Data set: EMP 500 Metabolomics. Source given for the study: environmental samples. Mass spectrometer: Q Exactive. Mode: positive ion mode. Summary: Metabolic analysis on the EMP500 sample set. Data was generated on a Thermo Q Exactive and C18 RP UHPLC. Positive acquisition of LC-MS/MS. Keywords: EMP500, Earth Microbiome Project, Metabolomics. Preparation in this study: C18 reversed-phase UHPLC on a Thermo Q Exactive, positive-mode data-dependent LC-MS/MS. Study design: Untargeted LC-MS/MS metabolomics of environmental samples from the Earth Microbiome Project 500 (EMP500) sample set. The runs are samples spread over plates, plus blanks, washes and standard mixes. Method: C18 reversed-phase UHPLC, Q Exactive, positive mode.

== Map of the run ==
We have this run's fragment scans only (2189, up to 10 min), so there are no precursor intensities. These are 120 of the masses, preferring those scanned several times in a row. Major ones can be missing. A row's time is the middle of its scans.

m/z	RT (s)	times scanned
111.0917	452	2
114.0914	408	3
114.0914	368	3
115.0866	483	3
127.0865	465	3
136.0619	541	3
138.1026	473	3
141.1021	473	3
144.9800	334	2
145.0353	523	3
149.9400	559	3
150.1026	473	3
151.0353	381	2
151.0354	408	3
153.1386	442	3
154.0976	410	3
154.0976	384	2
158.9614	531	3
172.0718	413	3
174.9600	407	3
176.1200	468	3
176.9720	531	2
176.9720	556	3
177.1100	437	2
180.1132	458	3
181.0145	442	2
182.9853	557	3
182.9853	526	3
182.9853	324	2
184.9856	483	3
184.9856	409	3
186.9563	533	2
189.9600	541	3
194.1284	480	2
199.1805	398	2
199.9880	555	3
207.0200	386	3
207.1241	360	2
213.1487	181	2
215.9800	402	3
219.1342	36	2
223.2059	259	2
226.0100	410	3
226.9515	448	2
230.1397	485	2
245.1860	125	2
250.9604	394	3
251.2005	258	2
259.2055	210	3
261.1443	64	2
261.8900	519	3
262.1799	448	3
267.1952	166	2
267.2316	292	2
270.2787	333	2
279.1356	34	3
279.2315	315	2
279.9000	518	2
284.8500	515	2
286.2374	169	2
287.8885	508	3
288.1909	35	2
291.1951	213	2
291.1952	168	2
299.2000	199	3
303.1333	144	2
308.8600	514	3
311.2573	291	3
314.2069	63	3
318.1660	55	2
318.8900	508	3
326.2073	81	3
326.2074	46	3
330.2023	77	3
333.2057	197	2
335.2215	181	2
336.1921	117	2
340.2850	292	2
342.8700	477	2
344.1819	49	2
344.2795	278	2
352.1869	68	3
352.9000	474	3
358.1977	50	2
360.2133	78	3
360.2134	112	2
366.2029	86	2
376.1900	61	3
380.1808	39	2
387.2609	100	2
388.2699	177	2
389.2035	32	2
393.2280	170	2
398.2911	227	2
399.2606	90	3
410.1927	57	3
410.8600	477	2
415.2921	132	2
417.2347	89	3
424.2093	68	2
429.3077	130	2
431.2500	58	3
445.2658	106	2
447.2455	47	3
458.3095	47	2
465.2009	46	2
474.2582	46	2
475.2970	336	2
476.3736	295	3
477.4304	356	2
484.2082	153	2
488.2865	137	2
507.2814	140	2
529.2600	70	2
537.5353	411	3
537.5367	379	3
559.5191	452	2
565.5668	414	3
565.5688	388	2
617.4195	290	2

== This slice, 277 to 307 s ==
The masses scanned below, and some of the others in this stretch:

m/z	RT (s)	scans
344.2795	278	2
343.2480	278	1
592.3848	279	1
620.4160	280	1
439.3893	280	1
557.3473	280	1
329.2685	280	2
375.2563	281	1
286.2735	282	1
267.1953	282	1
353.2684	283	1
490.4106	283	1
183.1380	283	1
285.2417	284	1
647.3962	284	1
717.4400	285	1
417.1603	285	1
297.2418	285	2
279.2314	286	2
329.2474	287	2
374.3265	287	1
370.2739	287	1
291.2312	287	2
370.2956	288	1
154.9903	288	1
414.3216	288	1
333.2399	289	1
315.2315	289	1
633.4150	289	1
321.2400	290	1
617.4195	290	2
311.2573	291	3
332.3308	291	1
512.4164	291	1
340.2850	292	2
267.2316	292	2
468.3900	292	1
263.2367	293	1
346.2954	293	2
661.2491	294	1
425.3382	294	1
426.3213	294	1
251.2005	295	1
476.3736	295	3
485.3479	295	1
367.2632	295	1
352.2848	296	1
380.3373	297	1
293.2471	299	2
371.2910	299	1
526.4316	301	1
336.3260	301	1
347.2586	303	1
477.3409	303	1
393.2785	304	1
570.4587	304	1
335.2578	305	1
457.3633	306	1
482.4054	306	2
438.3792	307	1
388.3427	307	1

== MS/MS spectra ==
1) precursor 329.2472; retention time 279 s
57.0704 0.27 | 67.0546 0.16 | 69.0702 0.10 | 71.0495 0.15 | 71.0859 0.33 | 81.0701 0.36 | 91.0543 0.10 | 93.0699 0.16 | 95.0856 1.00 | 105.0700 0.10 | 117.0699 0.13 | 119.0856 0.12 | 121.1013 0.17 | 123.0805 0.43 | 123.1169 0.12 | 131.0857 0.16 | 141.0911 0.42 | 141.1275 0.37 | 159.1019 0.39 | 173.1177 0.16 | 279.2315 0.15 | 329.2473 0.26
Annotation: Composition C22H33O2+; not identified further.
Assigned peaks:
  329.2473 C22H33O2+ (precursor)
  279.2315 C18H31O2+
  141.1275 C9H17O+
  141.0911 C8H13O2+
  131.0857 C10H11+
  123.1169 C9H15+
  123.0805 C8H11O+
  121.1013 C9H13+
  119.0856 C9H11+
  117.0699 C9H9+
  105.0700 C8H9+
  95.0856 C7H11+
  93.0699 C7H9+
  91.0543 C7H7+
  81.0701 C6H9+
  71.0859 C5H11+
  71.0495 C4H7O+
  69.0702 C5H9+
  67.0546 C5H7+
  57.0704 C4H9+

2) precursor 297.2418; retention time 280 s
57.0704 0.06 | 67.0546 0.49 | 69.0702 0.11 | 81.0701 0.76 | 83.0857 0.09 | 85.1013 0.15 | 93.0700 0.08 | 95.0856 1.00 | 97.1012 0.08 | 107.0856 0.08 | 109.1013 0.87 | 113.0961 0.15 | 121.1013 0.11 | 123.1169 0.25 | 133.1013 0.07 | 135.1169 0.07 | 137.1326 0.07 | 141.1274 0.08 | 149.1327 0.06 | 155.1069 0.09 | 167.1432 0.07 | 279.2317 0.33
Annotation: Composition C18H33O3+; not identified further.
Assigned peaks:
  279.2317 C18H31O2+
  167.1432 C11H19O+
  155.1069 C9H15O2+
  149.1327 C11H17+
  141.1274 C9H17O+
  137.1326 C10H17+
  135.1169 C10H15+
  133.1013 C10H13+
  123.1169 C9H15+
  121.1013 C9H13+
  113.0961 C7H13O+
  109.1013 C8H13+
  107.0856 C8H11+
  97.1012 C7H13+
  95.0856 C7H11+
  93.0700 C7H9+
  85.1013 C6H13+
  83.0857 C6H11+
  81.0701 C6H9+
  69.0702 C5H9+
  67.0546 C5H7+
  57.0704 C4H9+

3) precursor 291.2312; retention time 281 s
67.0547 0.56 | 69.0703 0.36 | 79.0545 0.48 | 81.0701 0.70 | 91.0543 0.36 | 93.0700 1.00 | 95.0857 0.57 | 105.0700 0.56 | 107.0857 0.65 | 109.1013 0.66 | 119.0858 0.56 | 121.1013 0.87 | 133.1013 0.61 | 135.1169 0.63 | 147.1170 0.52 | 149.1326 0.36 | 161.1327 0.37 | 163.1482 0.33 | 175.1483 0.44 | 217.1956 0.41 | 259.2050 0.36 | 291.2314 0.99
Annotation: Composition C19H31O2+; not identified further. Class: Fatty Acyls.
Assigned peaks:
  291.2314 C19H31O2+ (precursor)
  259.2050 C18H27O+
  217.1956 C16H25+
  175.1483 C13H19+
  163.1482 C12H19+
  161.1327 C12H17+
  149.1326 C11H17+
  147.1170 C11H15+
  135.1169 C10H15+
  133.1013 C10H13+
  121.1013 C9H13+
  119.0858 C9H11+
  109.1013 C8H13+
  107.0857 C8H11+
  105.0700 C8H9+
  95.0857 C7H11+
  93.0700 C7H9+
  91.0543 C7H7+
  81.0701 C6H9+
  79.0545 C6H7+
  69.0703 C5H9+
  67.0547 C5H7+

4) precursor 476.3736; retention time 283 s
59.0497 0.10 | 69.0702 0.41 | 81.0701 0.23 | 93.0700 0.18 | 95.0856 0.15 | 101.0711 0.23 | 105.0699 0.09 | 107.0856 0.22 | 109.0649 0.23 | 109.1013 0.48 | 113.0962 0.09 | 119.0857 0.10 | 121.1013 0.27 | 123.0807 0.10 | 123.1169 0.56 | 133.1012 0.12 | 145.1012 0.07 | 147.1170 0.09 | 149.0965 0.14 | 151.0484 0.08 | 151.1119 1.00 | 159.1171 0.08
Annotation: Ion C29H50NO4+, likely [M+NH4]+ of C29H46O4; structure open.
Assigned peaks:
  159.1171 C12H15+
  151.1119 C10H15O+
  149.0965 C10H13O+
  147.1170 C11H15+
  145.1012 C11H13+
  133.1012 C10H13+
  123.1169 C9H15+
  123.0807 C8H11O+
  121.1013 C9H13+
  119.0857 C9H11+
  113.0962 C7H13O+
  109.1013 C8H13+
  109.0649 C7H9O+
  107.0856 C8H11+
  105.0699 C8H9+
  95.0856 C7H11+
  93.0700 C7H9+
  81.0701 C6H9+
  69.0702 C5H9+
  59.0497 C3H7O+

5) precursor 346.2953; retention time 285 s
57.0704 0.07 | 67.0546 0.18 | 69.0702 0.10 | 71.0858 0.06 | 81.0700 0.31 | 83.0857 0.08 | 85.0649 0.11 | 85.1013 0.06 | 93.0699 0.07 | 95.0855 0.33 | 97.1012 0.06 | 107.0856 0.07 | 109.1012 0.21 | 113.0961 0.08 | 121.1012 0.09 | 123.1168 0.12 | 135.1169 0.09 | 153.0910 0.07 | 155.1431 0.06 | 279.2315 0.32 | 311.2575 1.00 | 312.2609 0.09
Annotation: Ion C19H40NO4+, likely [M+NH4]+ of C19H36O4; structure open.
Assigned peaks:
  311.2575 C19H35O3+
  279.2315 C18H31O2+
  155.1431 C10H19O+
  153.0910 C9H13O2+
  135.1169 C10H15+
  123.1168 C9H15+
  121.1012 C9H13+
  113.0961 C7H13O+
  109.1012 C8H13+
  107.0856 C8H11+
  97.1012 C7H13+
  95.0855 C7H11+
  93.0699 C7H9+
  85.1013 C6H13+
  85.0649 C5H9O+
  83.0857 C6H11+
  81.0700 C6H9+
  71.0858 C5H11+
  69.0702 C5H9+
  67.0546 C5H7+
  57.0704 C4H9+

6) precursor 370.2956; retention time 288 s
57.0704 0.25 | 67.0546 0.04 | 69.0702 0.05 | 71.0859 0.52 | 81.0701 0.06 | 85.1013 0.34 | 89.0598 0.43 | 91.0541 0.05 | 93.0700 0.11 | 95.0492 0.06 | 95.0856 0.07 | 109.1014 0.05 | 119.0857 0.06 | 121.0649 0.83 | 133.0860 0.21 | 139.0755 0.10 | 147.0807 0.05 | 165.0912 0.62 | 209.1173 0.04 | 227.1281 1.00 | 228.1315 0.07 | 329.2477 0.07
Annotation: Ion C21H40NO4+, likely [M+NH4]+ of C21H36O4; structure open. Class: Phenol ethers.
Assigned peaks:
  227.1281 C12H19O4+
  165.0912 C10H13O2+
  147.0807 C10H11O+
  139.0755 C8H11O2+
  121.0649 C8H9O+
  119.0857 C9H11+
  109.1014 C8H13+
  95.0856 C7H11+
  95.0492 C6H7O+
  93.0700 C7H9+
  91.0541 C7H7+
  85.1013 C6H13+
  81.0701 C6H9+
  71.0859 C5H11+
  69.0702 C5H9+
  67.0546 C5H7+
  57.0704 C4H9+

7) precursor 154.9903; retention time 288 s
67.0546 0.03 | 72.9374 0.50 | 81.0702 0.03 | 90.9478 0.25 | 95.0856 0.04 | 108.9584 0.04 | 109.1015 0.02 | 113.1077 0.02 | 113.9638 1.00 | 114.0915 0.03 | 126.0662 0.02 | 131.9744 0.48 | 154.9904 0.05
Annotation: Likely inorganic or metal-containing ion.

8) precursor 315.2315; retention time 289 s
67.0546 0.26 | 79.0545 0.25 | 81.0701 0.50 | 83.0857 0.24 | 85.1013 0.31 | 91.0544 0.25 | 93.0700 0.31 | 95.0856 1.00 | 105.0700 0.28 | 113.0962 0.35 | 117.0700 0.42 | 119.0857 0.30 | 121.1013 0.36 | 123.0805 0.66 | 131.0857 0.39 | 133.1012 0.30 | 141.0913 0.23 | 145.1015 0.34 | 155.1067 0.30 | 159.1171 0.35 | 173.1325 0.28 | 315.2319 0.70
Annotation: Composition C21H31O2+; not identified further.
Assigned peaks:
  315.2319 C21H31O2+ (precursor)
  173.1325 C13H17+
  159.1171 C12H15+
  155.1067 C9H15O2+
  145.1015 C11H13+
  141.0913 C8H13O2+
  133.1012 C10H13+
  131.0857 C10H11+
  123.0805 C8H11O+
  121.1013 C9H13+
  119.0857 C9H11+
  117.0700 C9H9+
  113.0962 C7H13O+
  105.0700 C8H9+
  95.0856 C7H11+
  93.0700 C7H9+
  91.0544 C7H7+
  85.1013 C6H13+
  83.0857 C6H11+
  81.0701 C6H9+
  79.0545 C6H7+
  67.0546 C5H7+

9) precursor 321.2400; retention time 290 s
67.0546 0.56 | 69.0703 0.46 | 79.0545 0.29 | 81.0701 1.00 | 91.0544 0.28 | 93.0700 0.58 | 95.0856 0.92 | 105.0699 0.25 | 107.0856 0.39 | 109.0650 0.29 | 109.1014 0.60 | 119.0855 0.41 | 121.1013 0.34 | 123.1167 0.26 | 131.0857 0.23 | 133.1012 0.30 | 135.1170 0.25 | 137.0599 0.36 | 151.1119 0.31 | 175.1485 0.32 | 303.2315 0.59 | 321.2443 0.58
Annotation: Composition C20H33O3+; not identified further. This scan alone may not settle the call.
Assigned peaks:
  321.2443 C20H33O3+ (precursor)
  303.2315 C20H31O2+
  175.1485 C13H19+
  151.1119 C10H15O+
  137.0599 C8H9O2+
  135.1170 C10H15+
  133.1012 C10H13+
  131.0857 C10H11+
  123.1167 C9H15+
  121.1013 C9H13+
  119.0855 C9H11+
  109.1014 C8H13+
  109.0650 C7H9O+
  107.0856 C8H11+
  105.0699 C8H9+
  95.0856 C7H11+
  93.0700 C7H9+
  91.0544 C7H7+
  81.0701 C6H9+
  79.0545 C6H7+
  69.0703 C5H9+
  67.0546 C5H7+

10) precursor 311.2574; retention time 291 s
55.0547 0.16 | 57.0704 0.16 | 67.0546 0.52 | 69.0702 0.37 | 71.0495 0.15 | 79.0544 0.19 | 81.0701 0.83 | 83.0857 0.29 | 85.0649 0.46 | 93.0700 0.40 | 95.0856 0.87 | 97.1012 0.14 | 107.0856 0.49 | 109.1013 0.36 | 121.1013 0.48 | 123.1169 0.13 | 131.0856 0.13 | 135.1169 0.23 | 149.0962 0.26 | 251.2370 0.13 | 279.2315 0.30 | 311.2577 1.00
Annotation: Elutes with scan 5, and together they fit one molecule, C19H36O4, as [M+NH4]+ there and [M+H-H2O]+ here. Going by this scan only: Tentatively the lipid FA 18:2;O methyl ester (C19H34O3, [M+H]+).
Assigned peaks:
  311.2577 C19H35O3+ (precursor)
  279.2315 C18H31O2+
  251.2370 C17H31O+
  149.0962 C10H13O+
  135.1169 C10H15+
  131.0856 C10H11+
  123.1169 C9H15+
  121.1013 C9H13+
  109.1013 C8H13+
  107.0856 C8H11+
  97.1012 C7H13+
  95.0856 C7H11+
  93.0700 C7H9+
  85.0649 C5H9O+
  83.0857 C6H11+
  81.0701 C6H9+
  79.0544 C6H7+
  71.0495 C4H7O+
  69.0702 C5H9+
  67.0546 C5H7+
  57.0704 C4H9+
  55.0547 C4H7+

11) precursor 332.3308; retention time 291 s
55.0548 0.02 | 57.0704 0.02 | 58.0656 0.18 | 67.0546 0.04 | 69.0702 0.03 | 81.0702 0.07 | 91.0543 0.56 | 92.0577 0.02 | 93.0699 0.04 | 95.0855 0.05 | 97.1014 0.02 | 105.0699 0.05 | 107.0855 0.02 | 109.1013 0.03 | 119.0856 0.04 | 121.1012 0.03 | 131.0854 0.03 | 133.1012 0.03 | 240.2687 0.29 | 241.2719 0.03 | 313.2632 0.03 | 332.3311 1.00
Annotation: Benzyl-dimethyl-tetradecylammonium, CCCCCCCCCCCCCC[N+](C)(C)Cc1ccccc1 or a close isomer (C23H42N, [M]+). Class: Benzene and substituted derivatives.
Assigned peaks:
  332.3311 C23H42N+ (precursor)
  240.2687 C16H34N+
  133.1012 C10H13+
  131.0854 C10H11+
  121.1012 C9H13+
  119.0856 C9H11+
  109.1013 C8H13+
  107.0855 C8H11+
  105.0699 C8H9+
  95.0855 C7H11+
  93.0699 C7H9+
  91.0543 C7H7+
  81.0702 C6H9+
  69.0702 C5H9+
  67.0546 C5H7+
  58.0656 C3H8N+
  57.0704 C4H9+

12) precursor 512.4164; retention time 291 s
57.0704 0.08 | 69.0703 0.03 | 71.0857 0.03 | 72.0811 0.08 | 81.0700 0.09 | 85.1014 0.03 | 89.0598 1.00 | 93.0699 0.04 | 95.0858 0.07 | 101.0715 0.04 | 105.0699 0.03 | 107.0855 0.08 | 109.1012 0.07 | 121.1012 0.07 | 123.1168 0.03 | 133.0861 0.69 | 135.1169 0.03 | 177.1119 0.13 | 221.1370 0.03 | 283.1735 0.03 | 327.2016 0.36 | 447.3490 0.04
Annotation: Ion C26H58NO8+, likely [M+NH4]+ of C26H54O8; structure open. Class: Organooxygen compounds.
Assigned peaks:
  327.2016 C14H31O8+
  177.1119 C8H17O4+
  133.0861 C6H13O3+
  121.1012 C9H13+
  109.1012 C8H13+
  107.0855 C8H11+
  95.0858 C7H11+
  89.0598 C4H9O2+
  81.0700 C6H9+
  57.0704 C4H9+

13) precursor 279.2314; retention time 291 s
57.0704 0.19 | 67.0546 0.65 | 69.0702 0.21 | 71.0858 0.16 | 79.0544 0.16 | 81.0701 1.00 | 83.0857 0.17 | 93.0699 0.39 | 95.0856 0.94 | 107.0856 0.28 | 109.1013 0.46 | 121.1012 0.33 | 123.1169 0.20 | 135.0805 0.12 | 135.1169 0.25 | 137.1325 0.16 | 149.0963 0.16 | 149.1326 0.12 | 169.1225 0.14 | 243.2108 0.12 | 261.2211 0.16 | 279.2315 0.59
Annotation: Composition C18H31O2+; not identified further. Class: Fatty Acyls.
Assigned peaks:
  279.2315 C18H31O2+ (precursor)
  261.2211 C18H29O+
  243.2108 C18H27+
  169.1225 C10H17O2+
  149.1326 C11H17+
  149.0963 C10H13O+
  137.1325 C10H17+
  135.1169 C10H15+
  135.0805 C9H11O+
  123.1169 C9H15+
  121.1012 C9H13+
  109.1013 C8H13+
  107.0856 C8H11+
  95.0856 C7H11+
  93.0699 C7H9+
  83.0857 C6H11+
  81.0701 C6H9+
  79.0544 C6H7+
  71.0858 C5H11+
  69.0702 C5H9+
  67.0546 C5H7+
  57.0704 C4H9+

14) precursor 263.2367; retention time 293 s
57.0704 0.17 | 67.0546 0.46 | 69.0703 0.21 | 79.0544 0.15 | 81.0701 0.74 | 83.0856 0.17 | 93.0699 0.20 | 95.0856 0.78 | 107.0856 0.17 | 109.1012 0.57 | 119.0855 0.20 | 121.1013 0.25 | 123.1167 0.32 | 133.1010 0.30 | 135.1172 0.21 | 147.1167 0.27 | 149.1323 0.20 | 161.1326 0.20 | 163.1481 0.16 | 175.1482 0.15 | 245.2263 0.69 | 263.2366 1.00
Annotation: Composition C18H31O+; not identified further. Class: Fatty Acyls.
Assigned peaks:
  263.2366 C18H31O+ (precursor)
  245.2263 C18H29+
  175.1482 C13H19+
  163.1481 C12H19+
  161.1326 C12H17+
  149.1323 C11H17+
  147.1167 C11H15+
  135.1172 C10H15+
  133.1010 C10H13+
  123.1167 C9H15+
  121.1013 C9H13+
  119.0855 C9H11+
  109.1012 C8H13+
  107.0856 C8H11+
  95.0856 C7H11+
  93.0699 C7H9+
  83.0856 C6H11+
  81.0701 C6H9+
  79.0544 C6H7+
  69.0703 C5H9+
  67.0546 C5H7+
  57.0704 C4H9+

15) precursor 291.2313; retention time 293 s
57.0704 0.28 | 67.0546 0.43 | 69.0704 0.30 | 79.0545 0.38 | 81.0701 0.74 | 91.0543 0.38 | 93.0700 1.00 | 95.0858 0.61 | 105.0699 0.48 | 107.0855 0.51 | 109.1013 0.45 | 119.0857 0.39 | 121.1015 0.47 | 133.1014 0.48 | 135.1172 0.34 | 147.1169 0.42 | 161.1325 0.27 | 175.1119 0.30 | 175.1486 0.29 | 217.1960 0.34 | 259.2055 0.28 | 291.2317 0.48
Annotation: Composition C19H31O2+; not identified further. Class: Fatty Acyls.
Assigned peaks:
  291.2317 C19H31O2+ (precursor)
  259.2055 C18H27O+
  217.1960 C16H25+
  175.1486 C13H19+
  175.1119 C12H15O+
  161.1325 C12H17+
  147.1169 C11H15+
  135.1172 C10H15+
  133.1014 C10H13+
  121.1015 C9H13+
  119.0857 C9H11+
  109.1013 C8H13+
  107.0855 C8H11+
  105.0699 C8H9+
  95.0858 C7H11+
  93.0700 C7H9+
  91.0543 C7H7+
  81.0701 C6H9+
  79.0545 C6H7+
  69.0704 C5H9+
  67.0546 C5H7+
  57.0704 C4H9+

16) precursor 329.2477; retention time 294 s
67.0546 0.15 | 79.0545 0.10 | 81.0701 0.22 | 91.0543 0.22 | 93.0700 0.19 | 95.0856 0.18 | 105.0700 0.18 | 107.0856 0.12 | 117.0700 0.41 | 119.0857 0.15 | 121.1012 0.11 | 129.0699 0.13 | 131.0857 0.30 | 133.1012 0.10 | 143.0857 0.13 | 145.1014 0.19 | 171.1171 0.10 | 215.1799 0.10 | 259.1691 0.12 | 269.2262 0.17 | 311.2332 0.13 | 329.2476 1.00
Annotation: Probably FA 22:5;O, C22H34O3, as [M+H-H2O]+.
Assigned peaks:
  329.2476 C22H33O2+ (precursor)
  269.2262 C20H29+
  259.1691 C17H23O2+
  215.1799 C16H23+
  171.1171 C13H15+
  145.1014 C11H13+
  143.0857 C11H11+
  133.1012 C10H13+
  131.0857 C10H11+
  129.0699 C10H9+
  121.1012 C9H13+
  119.0857 C9H11+
  117.0700 C9H9+
  107.0856 C8H11+
  105.0700 C8H9+
  95.0856 C7H11+
  93.0700 C7H9+
  91.0543 C7H7+
  81.0701 C6H9+
  79.0545 C6H7+
  67.0546 C5H7+

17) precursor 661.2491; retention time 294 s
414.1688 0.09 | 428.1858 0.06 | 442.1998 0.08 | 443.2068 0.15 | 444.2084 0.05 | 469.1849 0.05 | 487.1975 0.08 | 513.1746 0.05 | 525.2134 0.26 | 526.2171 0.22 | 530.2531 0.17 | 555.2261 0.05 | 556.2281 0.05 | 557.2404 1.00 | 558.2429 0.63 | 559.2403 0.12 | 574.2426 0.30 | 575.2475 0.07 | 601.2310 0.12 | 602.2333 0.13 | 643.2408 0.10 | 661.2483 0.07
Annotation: Neutral losses: H2O to 643.2408, C2H4O2 to 601.2310. Formula: undetermined. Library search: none.

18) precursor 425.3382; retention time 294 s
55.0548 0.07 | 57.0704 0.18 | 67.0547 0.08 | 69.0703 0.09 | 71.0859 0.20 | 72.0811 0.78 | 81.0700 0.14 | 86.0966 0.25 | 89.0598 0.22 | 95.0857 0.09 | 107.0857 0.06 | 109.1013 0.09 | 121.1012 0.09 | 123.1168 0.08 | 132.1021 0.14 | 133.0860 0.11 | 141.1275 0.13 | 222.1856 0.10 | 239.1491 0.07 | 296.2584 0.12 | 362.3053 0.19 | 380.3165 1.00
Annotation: Tentative composition C24H45N2O4+.
Assigned peaks:
  380.3165 C23H42NO3+
  362.3053 C23H40NO2+
  296.2584 C18H34NO2+
  222.1856 C14H24NO+
  141.1275 C9H17O+
  132.1021 C6H14NO2+
  123.1168 C9H15+
  121.1012 C9H13+
  109.1013 C8H13+
  107.0857 C8H11+
  95.0857 C7H11+
  86.0966 C5H12N+
  81.0700 C6H9+
  72.0811 C4H10N+
  71.0859 C5H11+
  69.0703 C5H9+
  67.0547 C5H7+
  57.0704 C4H9+
  55.0548 C4H7+

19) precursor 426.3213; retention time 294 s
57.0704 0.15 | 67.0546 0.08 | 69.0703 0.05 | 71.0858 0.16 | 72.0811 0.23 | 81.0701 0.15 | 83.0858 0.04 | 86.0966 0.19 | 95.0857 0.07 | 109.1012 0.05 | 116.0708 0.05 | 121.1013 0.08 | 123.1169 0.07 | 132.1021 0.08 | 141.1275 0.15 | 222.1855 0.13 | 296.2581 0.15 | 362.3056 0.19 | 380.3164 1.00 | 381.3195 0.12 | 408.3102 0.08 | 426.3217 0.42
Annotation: Ion C24H44NO5+, likely [M+H]+ of C24H43NO5; structure open.
Assigned peaks:
  426.3217 C24H44NO5+ (precursor)
  408.3102 C24H42NO4+
  380.3164 C23H42NO3+
  362.3056 C23H40NO2+
  296.2581 C18H34NO2+
  222.1855 C14H24NO+
  141.1275 C9H17O+
  132.1021 C6H14NO2+
  123.1169 C9H15+
  121.1013 C9H13+
  116.0708 C5H10NO2+
  109.1012 C8H13+
  95.0857 C7H11+
  86.0966 C5H12N+
  83.0858 C6H11+
  81.0701 C6H9+
  72.0811 C4H10N+
  71.0858 C5H11+
  69.0703 C5H9+
  67.0546 C5H7+
  57.0704 C4H9+

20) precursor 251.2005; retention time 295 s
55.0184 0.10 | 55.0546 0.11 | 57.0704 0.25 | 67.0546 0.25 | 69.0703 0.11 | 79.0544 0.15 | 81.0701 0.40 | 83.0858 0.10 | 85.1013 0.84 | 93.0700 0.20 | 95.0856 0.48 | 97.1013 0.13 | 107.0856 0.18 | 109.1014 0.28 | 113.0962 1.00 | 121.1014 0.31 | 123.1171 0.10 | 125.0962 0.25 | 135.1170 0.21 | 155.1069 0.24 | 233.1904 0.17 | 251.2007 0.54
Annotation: Composition C16H27O2+; not identified further.
Assigned peaks:
  251.2007 C16H27O2+ (precursor)
  233.1904 C16H25O+
  155.1069 C9H15O2+
  135.1170 C10H15+
  125.0962 C8H13O+
  123.1171 C9H15+
  121.1014 C9H13+
  113.0962 C7H13O+
  109.1014 C8H13+
  107.0856 C8H11+
  97.1013 C7H13+
  95.0856 C7H11+
  93.0700 C7H9+
  85.1013 C6H13+
  83.0858 C6H11+
  81.0701 C6H9+
  79.0544 C6H7+
  69.0703 C5H9+
  67.0546 C5H7+
  57.0704 C4H9+
  55.0546 C4H7+
  55.0184 C3H3O+

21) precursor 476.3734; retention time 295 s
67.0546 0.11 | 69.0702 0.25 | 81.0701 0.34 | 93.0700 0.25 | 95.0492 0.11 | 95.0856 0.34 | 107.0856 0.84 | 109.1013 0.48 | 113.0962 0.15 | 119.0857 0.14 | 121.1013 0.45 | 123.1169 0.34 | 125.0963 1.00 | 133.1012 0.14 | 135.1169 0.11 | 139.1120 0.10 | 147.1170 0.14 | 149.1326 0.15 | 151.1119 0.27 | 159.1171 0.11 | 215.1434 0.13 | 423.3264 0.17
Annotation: Ion C29H50NO4+, likely [M+NH4]+ of C29H46O4; structure open.
Assigned peaks:
  423.3264 C29H43O2+
  215.1434 C15H19O+
  159.1171 C12H15+
  151.1119 C10H15O+
  149.1326 C11H17+
  147.1170 C11H15+
  139.1120 C9H15O+
  135.1169 C10H15+
  133.1012 C10H13+
  125.0963 C8H13O+
  123.1169 C9H15+
  121.1013 C9H13+
  119.0857 C9H11+
  113.0962 C7H13O+
  109.1013 C8H13+
  107.0856 C8H11+
  95.0856 C7H11+
  95.0492 C6H7O+
  93.0700 C7H9+
  81.0701 C6H9+
  69.0702 C5H9+
  67.0546 C5H7+

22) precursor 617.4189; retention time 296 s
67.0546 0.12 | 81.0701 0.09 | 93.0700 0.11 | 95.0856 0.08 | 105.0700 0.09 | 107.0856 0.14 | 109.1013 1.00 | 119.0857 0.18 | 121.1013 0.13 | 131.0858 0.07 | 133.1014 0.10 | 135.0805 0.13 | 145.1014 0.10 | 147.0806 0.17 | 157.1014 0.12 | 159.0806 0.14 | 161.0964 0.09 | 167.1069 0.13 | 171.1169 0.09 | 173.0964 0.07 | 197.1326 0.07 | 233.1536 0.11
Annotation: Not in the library, but it fragments like Fucoxanthin (CC(=O)OC1CC(C)(C)C(=C=CC(C)=CC=CC(C)=CC=CC=C(C)C=CC=C(C)C(=O)CC23OC2(C)CC(O)CC3(C)C)C(C)(O)C1) offset by -42.0106 = -C2H2O. Formula C40H56O5, [M+H]+. Probably an acetyl group removed; the site is not known. The link is tentative.
Assigned peaks:
  197.1326 C15H17+
  173.0964 C12H13O+
  171.1169 C13H15+
  161.0964 C11H13O+
  159.0806 C11H11O+
  157.1014 C12H13+
  147.0806 C10H11O+
  145.1014 C11H13+
  135.0805 C9H11O+
  133.1014 C10H13+
  131.0858 C10H11+
  121.1013 C9H13+
  119.0857 C9H11+
  109.1013 C8H13+
  107.0856 C8H11+
  105.0700 C8H9+
  95.0856 C7H11+
  93.0700 C7H9+
  81.0701 C6H9+
  67.0546 C5H7+

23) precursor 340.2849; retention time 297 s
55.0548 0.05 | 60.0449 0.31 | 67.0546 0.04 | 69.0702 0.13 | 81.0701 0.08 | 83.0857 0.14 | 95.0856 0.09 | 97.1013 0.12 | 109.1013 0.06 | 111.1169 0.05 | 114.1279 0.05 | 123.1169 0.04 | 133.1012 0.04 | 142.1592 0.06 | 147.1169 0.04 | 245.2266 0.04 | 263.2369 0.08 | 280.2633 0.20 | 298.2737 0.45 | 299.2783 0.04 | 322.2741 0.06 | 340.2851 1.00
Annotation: Ion C20H38NO3+, likely [M+H]+ of C20H37NO3; structure open. Class: Fatty Acyls.
Assigned peaks:
  340.2851 C20H38NO3+ (precursor)
  322.2741 C20H36NO2+
  298.2737 C18H36NO2+
  280.2633 C18H34NO+
  263.2369 C18H31O+
  245.2266 C18H29+
  147.1169 C11H15+
  142.1592 C9H20N+
  133.1012 C10H13+
  123.1169 C9H15+
  114.1279 C7H16N+
  111.1169 C8H15+
  109.1013 C8H13+
  97.1013 C7H13+
  95.0856 C7H11+
  83.0857 C6H11+
  81.0701 C6H9+
  69.0702 C5H9+
  67.0546 C5H7+
  60.0449 C2H6NO+
  55.0548 C4H7+

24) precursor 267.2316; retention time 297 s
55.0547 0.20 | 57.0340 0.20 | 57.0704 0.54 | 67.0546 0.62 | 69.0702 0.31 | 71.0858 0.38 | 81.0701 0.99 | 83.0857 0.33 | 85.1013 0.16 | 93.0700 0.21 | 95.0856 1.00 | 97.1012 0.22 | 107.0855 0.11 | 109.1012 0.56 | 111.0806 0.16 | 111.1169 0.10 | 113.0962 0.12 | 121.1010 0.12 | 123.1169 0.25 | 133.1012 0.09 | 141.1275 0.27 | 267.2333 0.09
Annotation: Level 3: related to the [M+H-2H2O]+ ion of 8-hydroxy-8-(3-octyloxiran-2-yl)octanoic acid, CCCCCCCCC1OC1C(O)CCCCCCC(=O)O, with -C (-12.0000 Da). Ion formula C17H31O2+. The scaffold is a hypothesis.
Assigned peaks:
  267.2333 C17H31O2+ (precursor)
  141.1275 C9H17O+
  133.1012 C10H13+
  123.1169 C9H15+
  121.1010 C9H13+
  111.1169 C8H15+
  111.0806 C7H11O+
  109.1012 C8H13+
  107.0855 C8H11+
  97.1012 C7H13+
  95.0856 C7H11+
  93.0700 C7H9+
  85.1013 C6H13+
  83.0857 C6H11+
  81.0701 C6H9+
  71.0858 C5H11+
  69.0702 C5H9+
  67.0546 C5H7+
  57.0704 C4H9+
  55.0547 C4H7+

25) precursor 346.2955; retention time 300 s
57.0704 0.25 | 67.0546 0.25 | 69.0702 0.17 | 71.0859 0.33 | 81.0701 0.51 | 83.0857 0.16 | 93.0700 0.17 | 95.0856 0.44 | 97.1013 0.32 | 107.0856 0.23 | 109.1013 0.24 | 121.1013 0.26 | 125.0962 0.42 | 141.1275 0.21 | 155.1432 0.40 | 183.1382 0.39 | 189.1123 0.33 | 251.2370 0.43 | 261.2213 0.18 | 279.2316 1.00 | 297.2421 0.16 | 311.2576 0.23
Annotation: Ion C19H40NO4+, likely [M+NH4]+ of C19H36O4; structure open.
Assigned peaks:
  311.2576 C19H35O3+
  297.2421 C18H33O3+
  279.2316 C18H31O2+
  261.2213 C18H29O+
  251.2370 C17H31O+
  189.1123 C9H17O4+
  183.1382 C11H19O2+
  155.1432 C10H19O+
  141.1275 C9H17O+
  125.0962 C8H13O+
  121.1013 C9H13+
  109.1013 C8H13+
  107.0856 C8H11+
  97.1013 C7H13+
  95.0856 C7H11+
  93.0700 C7H9+
  83.0857 C6H11+
  81.0701 C6H9+
  71.0859 C5H11+
  69.0702 C5H9+
  67.0546 C5H7+
  57.0704 C4H9+

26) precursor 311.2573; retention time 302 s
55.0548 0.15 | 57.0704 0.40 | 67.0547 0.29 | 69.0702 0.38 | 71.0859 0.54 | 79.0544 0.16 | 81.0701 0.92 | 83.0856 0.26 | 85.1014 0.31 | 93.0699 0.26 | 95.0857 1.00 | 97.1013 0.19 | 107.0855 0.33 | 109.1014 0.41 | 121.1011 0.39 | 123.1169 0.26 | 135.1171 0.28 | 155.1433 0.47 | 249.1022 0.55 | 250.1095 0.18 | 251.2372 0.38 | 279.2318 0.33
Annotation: This mass peaks at the same time as that of scan 5, and together they fit one molecule, C19H36O4, as [M+NH4]+ there and [M+H-H2O]+ here. The ion is then C19H35O3+.
Assigned peaks:
  279.2318 C18H31O2+
  251.2372 C17H31O+
  155.1433 C10H19O+
  135.1171 C10H15+
  123.1169 C9H15+
  121.1011 C9H13+
  109.1014 C8H13+
  107.0855 C8H11+
  97.1013 C7H13+
  95.0857 C7H11+
  93.0699 C7H9+
  85.1014 C6H13+
  83.0856 C6H11+
  81.0701 C6H9+
  79.0544 C6H7+
  71.0859 C5H11+
  69.0702 C5H9+
  67.0547 C5H7+
  57.0704 C4H9+
  55.0548 C4H7+

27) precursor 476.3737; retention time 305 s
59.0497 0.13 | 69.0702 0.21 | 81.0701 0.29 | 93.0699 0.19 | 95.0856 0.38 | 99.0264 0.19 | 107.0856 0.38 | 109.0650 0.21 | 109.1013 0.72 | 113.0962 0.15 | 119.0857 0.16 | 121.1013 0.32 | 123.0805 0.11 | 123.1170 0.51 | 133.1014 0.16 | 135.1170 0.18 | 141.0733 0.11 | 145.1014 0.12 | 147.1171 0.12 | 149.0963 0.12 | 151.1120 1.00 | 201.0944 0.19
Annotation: Ion C29H50NO4+, likely [M+NH4]+ of C29H46O4; structure open.
Assigned peaks:
  151.1120 C10H15O+
  149.0963 C10H13O+
  147.1171 C11H15+
  145.1014 C11H13+
  135.1170 C10H15+
  133.1014 C10H13+
  123.1170 C9H15+
  123.0805 C8H11O+
  121.1013 C9H13+
  119.0857 C9H11+
  113.0962 C7H13O+
  109.1013 C8H13+
  109.0650 C7H9O+
  107.0856 C8H11+
  95.0856 C7H11+
  93.0699 C7H9+
  81.0701 C6H9+
  69.0702 C5H9+
  59.0497 C3H7O+

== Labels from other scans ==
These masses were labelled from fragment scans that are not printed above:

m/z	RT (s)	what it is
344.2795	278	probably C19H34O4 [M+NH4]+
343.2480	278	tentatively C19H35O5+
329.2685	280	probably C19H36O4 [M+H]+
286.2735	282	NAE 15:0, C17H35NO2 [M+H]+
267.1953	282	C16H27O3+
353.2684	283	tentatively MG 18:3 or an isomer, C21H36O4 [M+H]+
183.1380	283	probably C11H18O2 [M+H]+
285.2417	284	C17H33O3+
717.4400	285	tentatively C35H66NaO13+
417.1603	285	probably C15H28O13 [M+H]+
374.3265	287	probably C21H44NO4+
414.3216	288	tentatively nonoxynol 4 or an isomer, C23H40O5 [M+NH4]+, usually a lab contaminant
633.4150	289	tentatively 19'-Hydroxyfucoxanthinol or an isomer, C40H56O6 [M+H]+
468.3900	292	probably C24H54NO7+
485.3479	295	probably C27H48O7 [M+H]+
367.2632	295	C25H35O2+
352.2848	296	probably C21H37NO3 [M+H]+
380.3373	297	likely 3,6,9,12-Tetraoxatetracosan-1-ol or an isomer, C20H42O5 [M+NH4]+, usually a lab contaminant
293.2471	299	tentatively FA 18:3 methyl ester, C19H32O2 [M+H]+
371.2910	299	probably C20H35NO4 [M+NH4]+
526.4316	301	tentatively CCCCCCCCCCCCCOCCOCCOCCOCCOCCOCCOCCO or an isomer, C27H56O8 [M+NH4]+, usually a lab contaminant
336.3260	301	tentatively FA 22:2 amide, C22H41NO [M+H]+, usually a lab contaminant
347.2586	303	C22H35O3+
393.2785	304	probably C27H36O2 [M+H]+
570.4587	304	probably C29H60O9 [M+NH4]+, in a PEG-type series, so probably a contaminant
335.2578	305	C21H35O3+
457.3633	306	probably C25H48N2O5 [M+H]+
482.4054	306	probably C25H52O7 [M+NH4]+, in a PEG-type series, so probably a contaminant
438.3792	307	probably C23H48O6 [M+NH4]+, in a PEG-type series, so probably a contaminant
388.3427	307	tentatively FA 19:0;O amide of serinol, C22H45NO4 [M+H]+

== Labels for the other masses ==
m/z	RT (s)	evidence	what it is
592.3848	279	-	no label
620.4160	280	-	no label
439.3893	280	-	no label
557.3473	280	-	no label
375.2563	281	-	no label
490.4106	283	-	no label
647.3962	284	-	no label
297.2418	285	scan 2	C18H33O3+
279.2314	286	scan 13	C18H31O2+
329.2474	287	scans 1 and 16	likely FA 22:5;O, C22H34O3 [M+H-H2O]+
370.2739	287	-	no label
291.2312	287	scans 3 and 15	C19H31O2+
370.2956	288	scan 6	probably C21H36O4 [M+NH4]+
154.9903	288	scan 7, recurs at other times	probably an inorganic or metal-containing ion (perhaps background, or a peak's tail)
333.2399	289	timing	probably [M+Na]+ of the molecule that gives 311.2573 (tentatively FA 18:2;O methyl ester)
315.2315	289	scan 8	C21H31O2+
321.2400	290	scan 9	probably C20H33O3+
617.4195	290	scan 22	probably C40H56O5 [M+H]+
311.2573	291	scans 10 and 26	tentatively FA 18:2;O methyl ester, C19H34O3 [M+H]+
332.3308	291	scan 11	Benzyl-dimethyl-tetradecylammonium or an isomer, C23H42N [M]+, usually a lab contaminant
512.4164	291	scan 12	probably C26H54O8 [M+NH4]+
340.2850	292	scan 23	probably C20H37NO3 [M+H]+
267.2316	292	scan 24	C17H31O2+
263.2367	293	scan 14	C18H31O+
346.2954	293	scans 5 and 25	probably C19H36O4 [M+NH4]+
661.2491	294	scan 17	no label
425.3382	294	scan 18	tentatively C24H45N2O4+
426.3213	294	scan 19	probably C24H43NO5 [M+H]+
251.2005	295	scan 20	C16H27O2+
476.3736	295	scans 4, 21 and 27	probably C29H46O4 [M+NH4]+
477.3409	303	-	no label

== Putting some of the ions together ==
- At 291 s, 2 masses probably come from one molecule, tentatively FA 18:2;O methyl ester (C19H34O3): 311.2573 [M+H]+ and 333.2399 [M+Na]+.